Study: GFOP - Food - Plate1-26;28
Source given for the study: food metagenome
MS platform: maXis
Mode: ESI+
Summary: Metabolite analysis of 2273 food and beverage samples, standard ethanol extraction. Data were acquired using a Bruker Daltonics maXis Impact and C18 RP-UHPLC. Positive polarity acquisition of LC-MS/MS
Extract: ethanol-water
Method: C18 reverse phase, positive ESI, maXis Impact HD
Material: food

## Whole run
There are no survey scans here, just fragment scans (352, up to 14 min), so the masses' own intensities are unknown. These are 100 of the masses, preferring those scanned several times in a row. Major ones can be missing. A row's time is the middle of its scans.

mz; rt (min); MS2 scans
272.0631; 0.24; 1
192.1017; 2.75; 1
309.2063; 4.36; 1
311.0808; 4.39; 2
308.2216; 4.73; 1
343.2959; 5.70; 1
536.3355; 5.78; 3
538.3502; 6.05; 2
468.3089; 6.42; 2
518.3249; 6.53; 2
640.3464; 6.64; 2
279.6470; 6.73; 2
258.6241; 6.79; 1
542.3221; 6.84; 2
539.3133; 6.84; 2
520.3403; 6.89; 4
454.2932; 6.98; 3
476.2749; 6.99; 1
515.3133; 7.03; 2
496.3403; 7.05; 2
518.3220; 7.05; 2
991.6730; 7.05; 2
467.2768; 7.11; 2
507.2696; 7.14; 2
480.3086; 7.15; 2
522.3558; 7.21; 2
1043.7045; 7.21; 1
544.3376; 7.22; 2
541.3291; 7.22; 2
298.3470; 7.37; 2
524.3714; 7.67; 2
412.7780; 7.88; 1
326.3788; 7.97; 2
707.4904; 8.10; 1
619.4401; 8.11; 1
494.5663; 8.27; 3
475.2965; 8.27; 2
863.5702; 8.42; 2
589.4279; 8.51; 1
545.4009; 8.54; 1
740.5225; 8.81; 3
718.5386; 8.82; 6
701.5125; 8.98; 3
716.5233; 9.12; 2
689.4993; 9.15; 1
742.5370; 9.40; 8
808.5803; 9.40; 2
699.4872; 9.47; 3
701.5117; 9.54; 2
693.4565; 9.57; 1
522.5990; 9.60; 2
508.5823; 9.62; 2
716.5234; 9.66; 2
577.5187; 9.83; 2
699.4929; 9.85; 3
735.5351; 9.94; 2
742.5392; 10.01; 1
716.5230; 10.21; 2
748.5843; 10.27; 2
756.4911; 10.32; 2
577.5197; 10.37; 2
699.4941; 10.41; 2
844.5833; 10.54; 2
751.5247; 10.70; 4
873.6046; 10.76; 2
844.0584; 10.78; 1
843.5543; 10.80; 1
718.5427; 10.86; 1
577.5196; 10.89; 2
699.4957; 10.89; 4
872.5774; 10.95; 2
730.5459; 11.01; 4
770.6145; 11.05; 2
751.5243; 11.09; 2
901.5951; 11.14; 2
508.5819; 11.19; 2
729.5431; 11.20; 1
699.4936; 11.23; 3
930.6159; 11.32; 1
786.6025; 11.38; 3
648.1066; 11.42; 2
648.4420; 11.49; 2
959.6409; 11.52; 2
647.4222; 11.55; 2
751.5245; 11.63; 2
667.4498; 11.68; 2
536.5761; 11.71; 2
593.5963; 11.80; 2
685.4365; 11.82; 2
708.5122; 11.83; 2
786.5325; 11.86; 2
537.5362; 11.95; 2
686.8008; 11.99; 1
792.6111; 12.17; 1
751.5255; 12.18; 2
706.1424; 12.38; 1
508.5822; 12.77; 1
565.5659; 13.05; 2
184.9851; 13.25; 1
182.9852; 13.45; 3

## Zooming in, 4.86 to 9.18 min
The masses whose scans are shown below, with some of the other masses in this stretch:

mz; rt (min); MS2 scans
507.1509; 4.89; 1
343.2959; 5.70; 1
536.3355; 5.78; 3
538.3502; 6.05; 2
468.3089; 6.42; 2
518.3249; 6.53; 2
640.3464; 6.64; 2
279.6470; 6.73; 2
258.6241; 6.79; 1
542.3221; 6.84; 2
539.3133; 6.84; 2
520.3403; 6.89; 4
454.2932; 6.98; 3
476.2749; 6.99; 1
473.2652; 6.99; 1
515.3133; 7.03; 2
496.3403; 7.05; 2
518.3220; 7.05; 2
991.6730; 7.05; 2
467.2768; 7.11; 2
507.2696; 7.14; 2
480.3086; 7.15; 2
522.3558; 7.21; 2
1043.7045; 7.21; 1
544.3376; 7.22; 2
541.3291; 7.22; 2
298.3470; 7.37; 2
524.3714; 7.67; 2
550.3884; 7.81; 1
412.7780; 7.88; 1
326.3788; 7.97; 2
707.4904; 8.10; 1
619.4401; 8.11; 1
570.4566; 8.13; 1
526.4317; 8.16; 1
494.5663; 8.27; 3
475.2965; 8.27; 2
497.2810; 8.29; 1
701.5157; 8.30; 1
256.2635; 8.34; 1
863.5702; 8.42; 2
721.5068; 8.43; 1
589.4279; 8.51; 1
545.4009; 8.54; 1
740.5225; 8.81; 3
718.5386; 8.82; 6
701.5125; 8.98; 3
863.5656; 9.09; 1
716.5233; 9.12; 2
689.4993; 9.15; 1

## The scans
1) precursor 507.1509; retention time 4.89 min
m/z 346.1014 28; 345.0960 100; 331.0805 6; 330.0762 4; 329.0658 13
Tentatively COc1cc(-c2cc(=O)c3c(O)cc(OC4OC(CO)C(O)C(O)C4O)cc3o2)cc(OC)c1OC or a related isomer (C24H26O12, [M+H]+). Confidence 0.51. Class: Flavonoids.
Peak assignments: m/z 329.0658 C17H13O7+; m/z 331.0805 C17H15O7+; m/z 345.0960 C18H17O7+

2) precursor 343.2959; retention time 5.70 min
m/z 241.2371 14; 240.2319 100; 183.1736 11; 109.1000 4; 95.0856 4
The ion is C19H39N2O3+. Confidence 1.00.
Peak assignments: m/z 95.0856 C7H11+; m/z 183.1736 C12H23O+; m/z 240.2319 C15H30NO+

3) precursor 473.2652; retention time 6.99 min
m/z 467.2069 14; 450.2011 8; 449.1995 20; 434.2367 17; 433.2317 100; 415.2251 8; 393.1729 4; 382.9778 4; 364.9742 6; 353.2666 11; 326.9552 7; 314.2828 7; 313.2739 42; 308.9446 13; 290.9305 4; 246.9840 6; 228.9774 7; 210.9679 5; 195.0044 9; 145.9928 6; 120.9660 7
Ion formula probably C22H43NaO7P+. Another ion of the same compound would help confirm this. Confidence 0.59.
Peak assignments: m/z 313.2739 C19H37O3+; m/z 353.2666 C19H38NaO4+; m/z 433.2317 C19H39NaO7P+ (loss of C3H4)

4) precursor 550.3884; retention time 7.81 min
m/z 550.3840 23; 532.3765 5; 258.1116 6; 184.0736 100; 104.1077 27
[M+H]+ of LPC 20:1, C28H56NO7P. Confidence 0.99.
Peak assignments: m/z 104.1077 C5H14NO+; m/z 532.3765 C28H55NO6P+ (loss of H2O); m/z 550.3840 precursor

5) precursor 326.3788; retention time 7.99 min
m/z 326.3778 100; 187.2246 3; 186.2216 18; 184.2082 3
Didecyl-dimethylammonium, CCCCCCCCCC[N+](C)(C)CCCCCCCCCC or a close isomer (C22H48N, [M]+). Confidence 0.96. Class: Organonitrogen compounds.
Peak assignments: m/z 186.2216 C12H28N+; m/z 326.3778 precursor

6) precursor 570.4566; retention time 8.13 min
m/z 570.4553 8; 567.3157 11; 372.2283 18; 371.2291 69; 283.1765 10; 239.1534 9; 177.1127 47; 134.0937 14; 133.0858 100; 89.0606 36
Ion C29H64NO9+, likely [M+NH4]+ of C29H60O9; structure open. Confidence 0.93.
Peak assignments: m/z 89.0606 C4H9O2+; m/z 133.0858 C6H13O3+; m/z 177.1127 C8H17O4+; m/z 570.4553 precursor
Chance of each structure for C29H60O9 [M+NH4]+: CCCCCCCCCCCC(C)OCCOCCOCCOCCOCCOCCOCCOCCO (0.26); CCCCCCCCCCCCCOCCOCCOCCOCCOCCOCCOCCOCCO (0.14); CCCCCCCCCCC(CC)OCCOCCOCCOCCOCCOCCOCCOCCO (in silico) (0.04); CCCCCCC(CCCCCC)OCCOCCOCCOCCOCCOCCOCCOCCO (in silico) (0.03); something else (0.53)

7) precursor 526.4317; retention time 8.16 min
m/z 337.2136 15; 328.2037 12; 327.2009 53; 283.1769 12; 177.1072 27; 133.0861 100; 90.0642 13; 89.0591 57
Ion C27H60NO8+, likely [M+NH4]+ of C27H56O8; structure open. Confidence 0.97.
Peak assignments: m/z 327.2009 C14H31O8+
Chance of each structure for C27H56O8 [M+NH4]+: CCCCCCCCCCCCCOCCOCCOCCOCCOCCOCCOCCO (0.19); CCCCCCCCCCCC(C)OCCOCCOCCOCCOCCOCCOCCO (in silico) (0.10); something else (0.71)

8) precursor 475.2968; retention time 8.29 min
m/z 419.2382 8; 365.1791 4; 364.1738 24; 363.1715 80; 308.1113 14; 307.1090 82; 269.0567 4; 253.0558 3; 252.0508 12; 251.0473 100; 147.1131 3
Ion C28H44O4P+, likely [M+H]+ of C28H43O4P; structure open. Confidence 0.90. Class: Organic phosphoric acids and derivatives.
Peak assignments: m/z 251.0473 C12H12O4P+; m/z 307.1090 C16H20O4P+; m/z 363.1715 C20H28O4P+

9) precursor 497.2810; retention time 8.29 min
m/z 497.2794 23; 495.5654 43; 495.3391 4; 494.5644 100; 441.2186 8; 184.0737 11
Ion formula probably C32H37N2O3+. A better scan would help confirm this. Much of the strong signal is not assigned to this ion.

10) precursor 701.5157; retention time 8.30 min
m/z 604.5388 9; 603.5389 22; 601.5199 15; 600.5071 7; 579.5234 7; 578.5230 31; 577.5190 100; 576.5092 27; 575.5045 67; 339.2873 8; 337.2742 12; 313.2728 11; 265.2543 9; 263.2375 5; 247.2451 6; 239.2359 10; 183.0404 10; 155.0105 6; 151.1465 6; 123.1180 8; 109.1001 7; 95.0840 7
Tentatively CCCCCC=CCC=CCCCCCCCC(=O)OCC(COP(=O)(O)OCC)OC(=O)CCCCCCCCCCCCCCC or a related isomer (C39H73O8P, [M+H]+). Confidence 0.52.
Peak assignments: m/z 155.0105 C3H8O5P+; m/z 239.2359 C16H31O+; m/z 263.2375 C18H31O+; m/z 313.2728 C19H37O3+; m/z 337.2742 C21H37O3+; m/z 575.5045 C37H67O4+; m/z 577.5190 C37H69O4+; m/z 601.5199 C39H69O4+

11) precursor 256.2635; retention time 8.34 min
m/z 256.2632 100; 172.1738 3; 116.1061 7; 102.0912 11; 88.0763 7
Ion C16H34NO+, likely [M+H]+ of C16H33NO; structure open. Confidence 1.00.
Peak assignments: m/z 88.0763 C4H10NO+; m/z 102.0912 C5H12NO+; m/z 116.1061 C6H14NO+; m/z 256.2632 precursor
Chance of each structure for C16H33NO [M+H]+: Palmitamide, CCCCCCCCCCCCCCCC(N)=O (0.10); N-methylpentadecanamide, CCCCCCCCCCCCCCC(=O)NC (0.06); something else (0.84)

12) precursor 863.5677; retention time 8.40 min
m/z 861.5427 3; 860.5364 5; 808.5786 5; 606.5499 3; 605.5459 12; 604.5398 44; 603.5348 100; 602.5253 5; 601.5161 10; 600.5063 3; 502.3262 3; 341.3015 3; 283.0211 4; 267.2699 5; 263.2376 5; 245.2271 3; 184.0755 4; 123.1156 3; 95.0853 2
Ion C45H84O13P+, likely [M+H]+ of C45H83O13P; structure open. Confidence 0.96.
Peak assignments: m/z 263.2376 C18H31O+; m/z 283.0211 C8H12O9P+; m/z 603.5348 C39H71O4+

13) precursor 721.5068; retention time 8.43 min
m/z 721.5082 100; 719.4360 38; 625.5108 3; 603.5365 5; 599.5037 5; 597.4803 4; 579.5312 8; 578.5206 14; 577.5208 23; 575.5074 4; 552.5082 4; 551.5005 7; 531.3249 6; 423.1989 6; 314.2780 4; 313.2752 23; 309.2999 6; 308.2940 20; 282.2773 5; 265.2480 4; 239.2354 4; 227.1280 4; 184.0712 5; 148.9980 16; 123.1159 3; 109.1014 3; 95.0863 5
Ion formula probably C36H74NaO12+. Another ion of the same compound would help confirm this.

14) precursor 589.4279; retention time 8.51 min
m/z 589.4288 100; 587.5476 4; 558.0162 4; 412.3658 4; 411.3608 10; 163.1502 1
Ion formula probably C30H62NaO9+. Another ion of the same compound would help confirm this.

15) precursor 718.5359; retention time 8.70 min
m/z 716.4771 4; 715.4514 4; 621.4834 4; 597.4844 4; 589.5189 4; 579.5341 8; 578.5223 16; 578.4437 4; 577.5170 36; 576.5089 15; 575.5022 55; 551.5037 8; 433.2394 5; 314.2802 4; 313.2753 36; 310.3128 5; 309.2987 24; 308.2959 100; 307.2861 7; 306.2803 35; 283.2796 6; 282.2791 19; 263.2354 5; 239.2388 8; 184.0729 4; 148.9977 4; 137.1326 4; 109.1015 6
Fragments are those of a phosphatidylethanolamine. Mass fits PE 34:1, C39H76NO8P, as [M+H]+.
Peak assignments: m/z 109.1015 C8H13+; m/z 282.2791 C18H36NO+; m/z 313.2753 C22H35N+•; m/z 551.5037 C35H67O4+; m/z 575.5022 C37H67O4+; m/z 576.5089 C37H68O4+•; m/z 577.5170 C37H69O4+; m/z 579.5341 C37H71O4+; m/z 589.5189 C38H69O4+; m/z 597.4844 C32H70O7P+; m/z 621.4834 C34H70O7P+ (loss of C5H7NO)

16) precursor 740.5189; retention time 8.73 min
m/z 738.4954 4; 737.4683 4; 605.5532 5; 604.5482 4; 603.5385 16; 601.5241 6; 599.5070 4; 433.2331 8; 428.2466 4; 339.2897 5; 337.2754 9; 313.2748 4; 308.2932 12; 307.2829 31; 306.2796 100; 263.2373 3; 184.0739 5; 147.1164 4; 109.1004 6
Appears at about the same time as scan 15, and the two masses fit one molecule, C39H76NO8P, as [M+H]+ there and [M+Na]+ here. A weak lead: PE 34:1, C39H76NO8P, [M+Na]+. Another ion of the same compound would help confirm this. Confidence 0.61.
Peak assignments: m/z 109.1004 C8H13+; m/z 306.2796 C20H36NO+; m/z 308.2932 C18H39NNaO+; m/z 339.2897 C21H39O3+; m/z 433.2331 C19H39NaO7P+

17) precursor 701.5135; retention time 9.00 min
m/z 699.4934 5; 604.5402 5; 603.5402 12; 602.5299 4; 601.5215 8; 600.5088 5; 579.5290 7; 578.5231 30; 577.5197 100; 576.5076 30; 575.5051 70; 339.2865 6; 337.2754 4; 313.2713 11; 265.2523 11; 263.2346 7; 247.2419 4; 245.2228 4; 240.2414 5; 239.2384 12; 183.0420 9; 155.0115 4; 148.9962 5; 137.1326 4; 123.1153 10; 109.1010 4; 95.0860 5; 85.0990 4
Tentatively CCCCCC=CCC=CCCCCCCCC(=O)OCC(COP(=O)(O)OCC)OC(=O)CCCCCCCCCCCCCCC or a related isomer (C39H73O8P, [M+H]+). Confidence 0.52.
Peak assignments: m/z 95.0860 C7H11+; m/z 109.1010 C8H13+; m/z 137.1326 C10H17+; m/z 183.0420 C5H12O5P+; m/z 247.2419 C18H31+; m/z 265.2523 C18H33O+; m/z 575.5051 C37H67O4+; m/z 577.5197 C37H69O4+

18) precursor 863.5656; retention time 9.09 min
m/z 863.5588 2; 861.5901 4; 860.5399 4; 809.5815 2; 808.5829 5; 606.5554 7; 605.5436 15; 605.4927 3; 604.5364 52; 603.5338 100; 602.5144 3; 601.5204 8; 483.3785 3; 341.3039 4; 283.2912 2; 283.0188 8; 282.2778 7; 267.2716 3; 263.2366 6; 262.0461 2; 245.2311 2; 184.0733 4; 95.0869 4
Ion C45H84O13P+, likely [M+H]+ of C45H83O13P; structure open. Confidence 0.96. Class: Glycerophospholipids.
Peak assignments: m/z 263.2366 C18H31O+; m/z 601.5204 C39H69O4+; m/z 603.5338 C39H71O4+; m/z 863.5588 precursor

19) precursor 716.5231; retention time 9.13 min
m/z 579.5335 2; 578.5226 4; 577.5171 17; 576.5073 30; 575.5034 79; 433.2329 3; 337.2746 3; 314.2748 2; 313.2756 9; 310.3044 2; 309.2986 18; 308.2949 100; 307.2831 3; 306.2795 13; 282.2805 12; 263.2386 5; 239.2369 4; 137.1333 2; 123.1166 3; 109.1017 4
phosphatidylethanolamine; PE 34:2; C39H74NO8P; [M+H]+.
Peak assignments: m/z 239.2369 C16H31O+; m/z 306.2795 C20H36NO+; m/z 308.2949 C20H38NO+; m/z 575.5034 C37H67O4+; m/z 577.5171 C37H69O4+

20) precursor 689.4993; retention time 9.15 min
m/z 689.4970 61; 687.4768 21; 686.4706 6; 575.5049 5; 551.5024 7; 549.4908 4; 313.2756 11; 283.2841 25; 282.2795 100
Ion formula probably C39H70NaO8+. A better scan would help confirm this. Much of the strong signal is not assigned to this ion.

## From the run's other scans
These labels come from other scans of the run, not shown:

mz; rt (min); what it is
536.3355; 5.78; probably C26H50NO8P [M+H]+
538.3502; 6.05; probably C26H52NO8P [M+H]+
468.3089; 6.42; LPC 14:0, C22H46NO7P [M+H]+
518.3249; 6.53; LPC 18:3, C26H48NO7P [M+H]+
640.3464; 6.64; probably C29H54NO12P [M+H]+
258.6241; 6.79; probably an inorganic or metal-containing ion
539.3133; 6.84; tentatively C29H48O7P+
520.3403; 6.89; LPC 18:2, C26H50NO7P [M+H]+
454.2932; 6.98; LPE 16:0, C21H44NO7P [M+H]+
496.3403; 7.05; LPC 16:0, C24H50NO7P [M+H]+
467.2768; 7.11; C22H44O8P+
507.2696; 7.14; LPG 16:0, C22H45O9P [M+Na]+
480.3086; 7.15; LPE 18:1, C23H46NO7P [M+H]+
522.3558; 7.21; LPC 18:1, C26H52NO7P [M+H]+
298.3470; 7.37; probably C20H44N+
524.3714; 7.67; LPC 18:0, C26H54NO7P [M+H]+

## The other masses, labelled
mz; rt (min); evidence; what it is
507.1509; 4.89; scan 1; tentatively COc1cc(-c2cc(=O)c3c(O)cc(OC4OC(CO)C(O)C(O)C4O)cc3o2)cc(OC)c1OC or an isomer, C24H26O12 [M+H]+
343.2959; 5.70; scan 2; C19H39N2O3+
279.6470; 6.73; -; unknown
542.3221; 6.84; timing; probably [M+Na]+ of the molecule that gives 520.3403 (LPC 18:2)
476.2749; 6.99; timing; probably [M+Na]+ of the molecule that gives 454.2932 (LPE 16:0)
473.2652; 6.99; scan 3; tentatively C22H43NaO7P+
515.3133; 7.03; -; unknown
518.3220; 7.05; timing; probably [M+Na]+ of the molecule that gives 496.3403 (LPC 16:0)
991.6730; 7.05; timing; probably [2M+H]+ of the molecule that gives 496.3403 (LPC 16:0)
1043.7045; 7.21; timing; probably [2M+H]+ of the molecule that gives 522.3558 (LPC 18:1)
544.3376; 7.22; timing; probably [M+Na]+ of the molecule that gives 522.3558 (LPC 18:1)
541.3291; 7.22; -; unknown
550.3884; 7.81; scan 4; LPC 20:1, C28H56NO7P [M+H]+
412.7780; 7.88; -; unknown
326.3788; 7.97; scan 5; Didecyl-dimethylammonium or an isomer, C22H48N [M]+, usually a lab contaminant
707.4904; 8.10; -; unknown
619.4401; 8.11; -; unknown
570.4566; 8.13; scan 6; probably C29H60O9 [M+NH4]+
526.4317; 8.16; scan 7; probably C27H56O8 [M+NH4]+
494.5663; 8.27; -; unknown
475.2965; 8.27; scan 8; probably C28H43O4P [M+H]+
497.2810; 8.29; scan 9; tentatively C32H37N2O3+ (the spectrum may be mixed)
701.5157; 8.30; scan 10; tentatively CCCCCC=CCC=CCCCCCCCC(=O)OCC(COP(=O)(O)OCC)OC(=O)CCCCCCCCCCCCCCC or an isomer, C39H73O8P [M+H]+
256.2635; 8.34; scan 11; probably C16H33NO [M+H]+
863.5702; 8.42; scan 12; probably C45H83O13P [M+H]+
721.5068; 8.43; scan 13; tentatively C36H74NaO12+
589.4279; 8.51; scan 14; tentatively C30H62NaO9+
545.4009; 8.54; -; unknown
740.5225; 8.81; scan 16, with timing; probably [M+Na]+ of the molecule that gives 718.5386 (PE 34:1)
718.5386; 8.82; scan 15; PE 34:1, C39H76NO8P [M+H]+
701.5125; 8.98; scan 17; tentatively CCCCCC=CCC=CCCCCCCCC(=O)OCC(COP(=O)(O)OCC)OC(=O)CCCCCCCCCCCCCCC or an isomer, C39H73O8P [M+H]+
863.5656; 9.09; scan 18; probably C45H83O13P [M+H]+
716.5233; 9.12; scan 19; PE 34:2, C39H74NO8P [M+H]+
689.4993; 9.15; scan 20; tentatively C39H70NaO8+ (the spectrum may be mixed)

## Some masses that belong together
- At 6.89 min, 2 masses probably come from one molecule, LPC 18:2 (C26H50NO7P): 520.3403 [M+H]+ and 542.3221 [M+Na]+.
- At 6.98 min, 2 masses probably come from one molecule, LPE 16:0 (C21H44NO7P): 454.2932 [M+H]+ and 476.2749 [M+Na]+.
- At 7.05 min, 3 masses probably come from one molecule, LPC 16:0 (C24H50NO7P): 496.3403 [M+H]+, 518.3220 [M+Na]+ and 991.6730 [2M+H]+.
- At 7.21 min, 3 masses probably come from one molecule, LPC 18:1 (C26H52NO7P): 522.3558 [M+H]+, 544.3376 [M+Na]+ and 1043.7045 [2M+H]+.
- At 8.82 min, 2 masses probably come from one molecule, PE 34:1 (C39H76NO8P): 718.5386 [M+H]+ and 740.5225 [M+Na]+.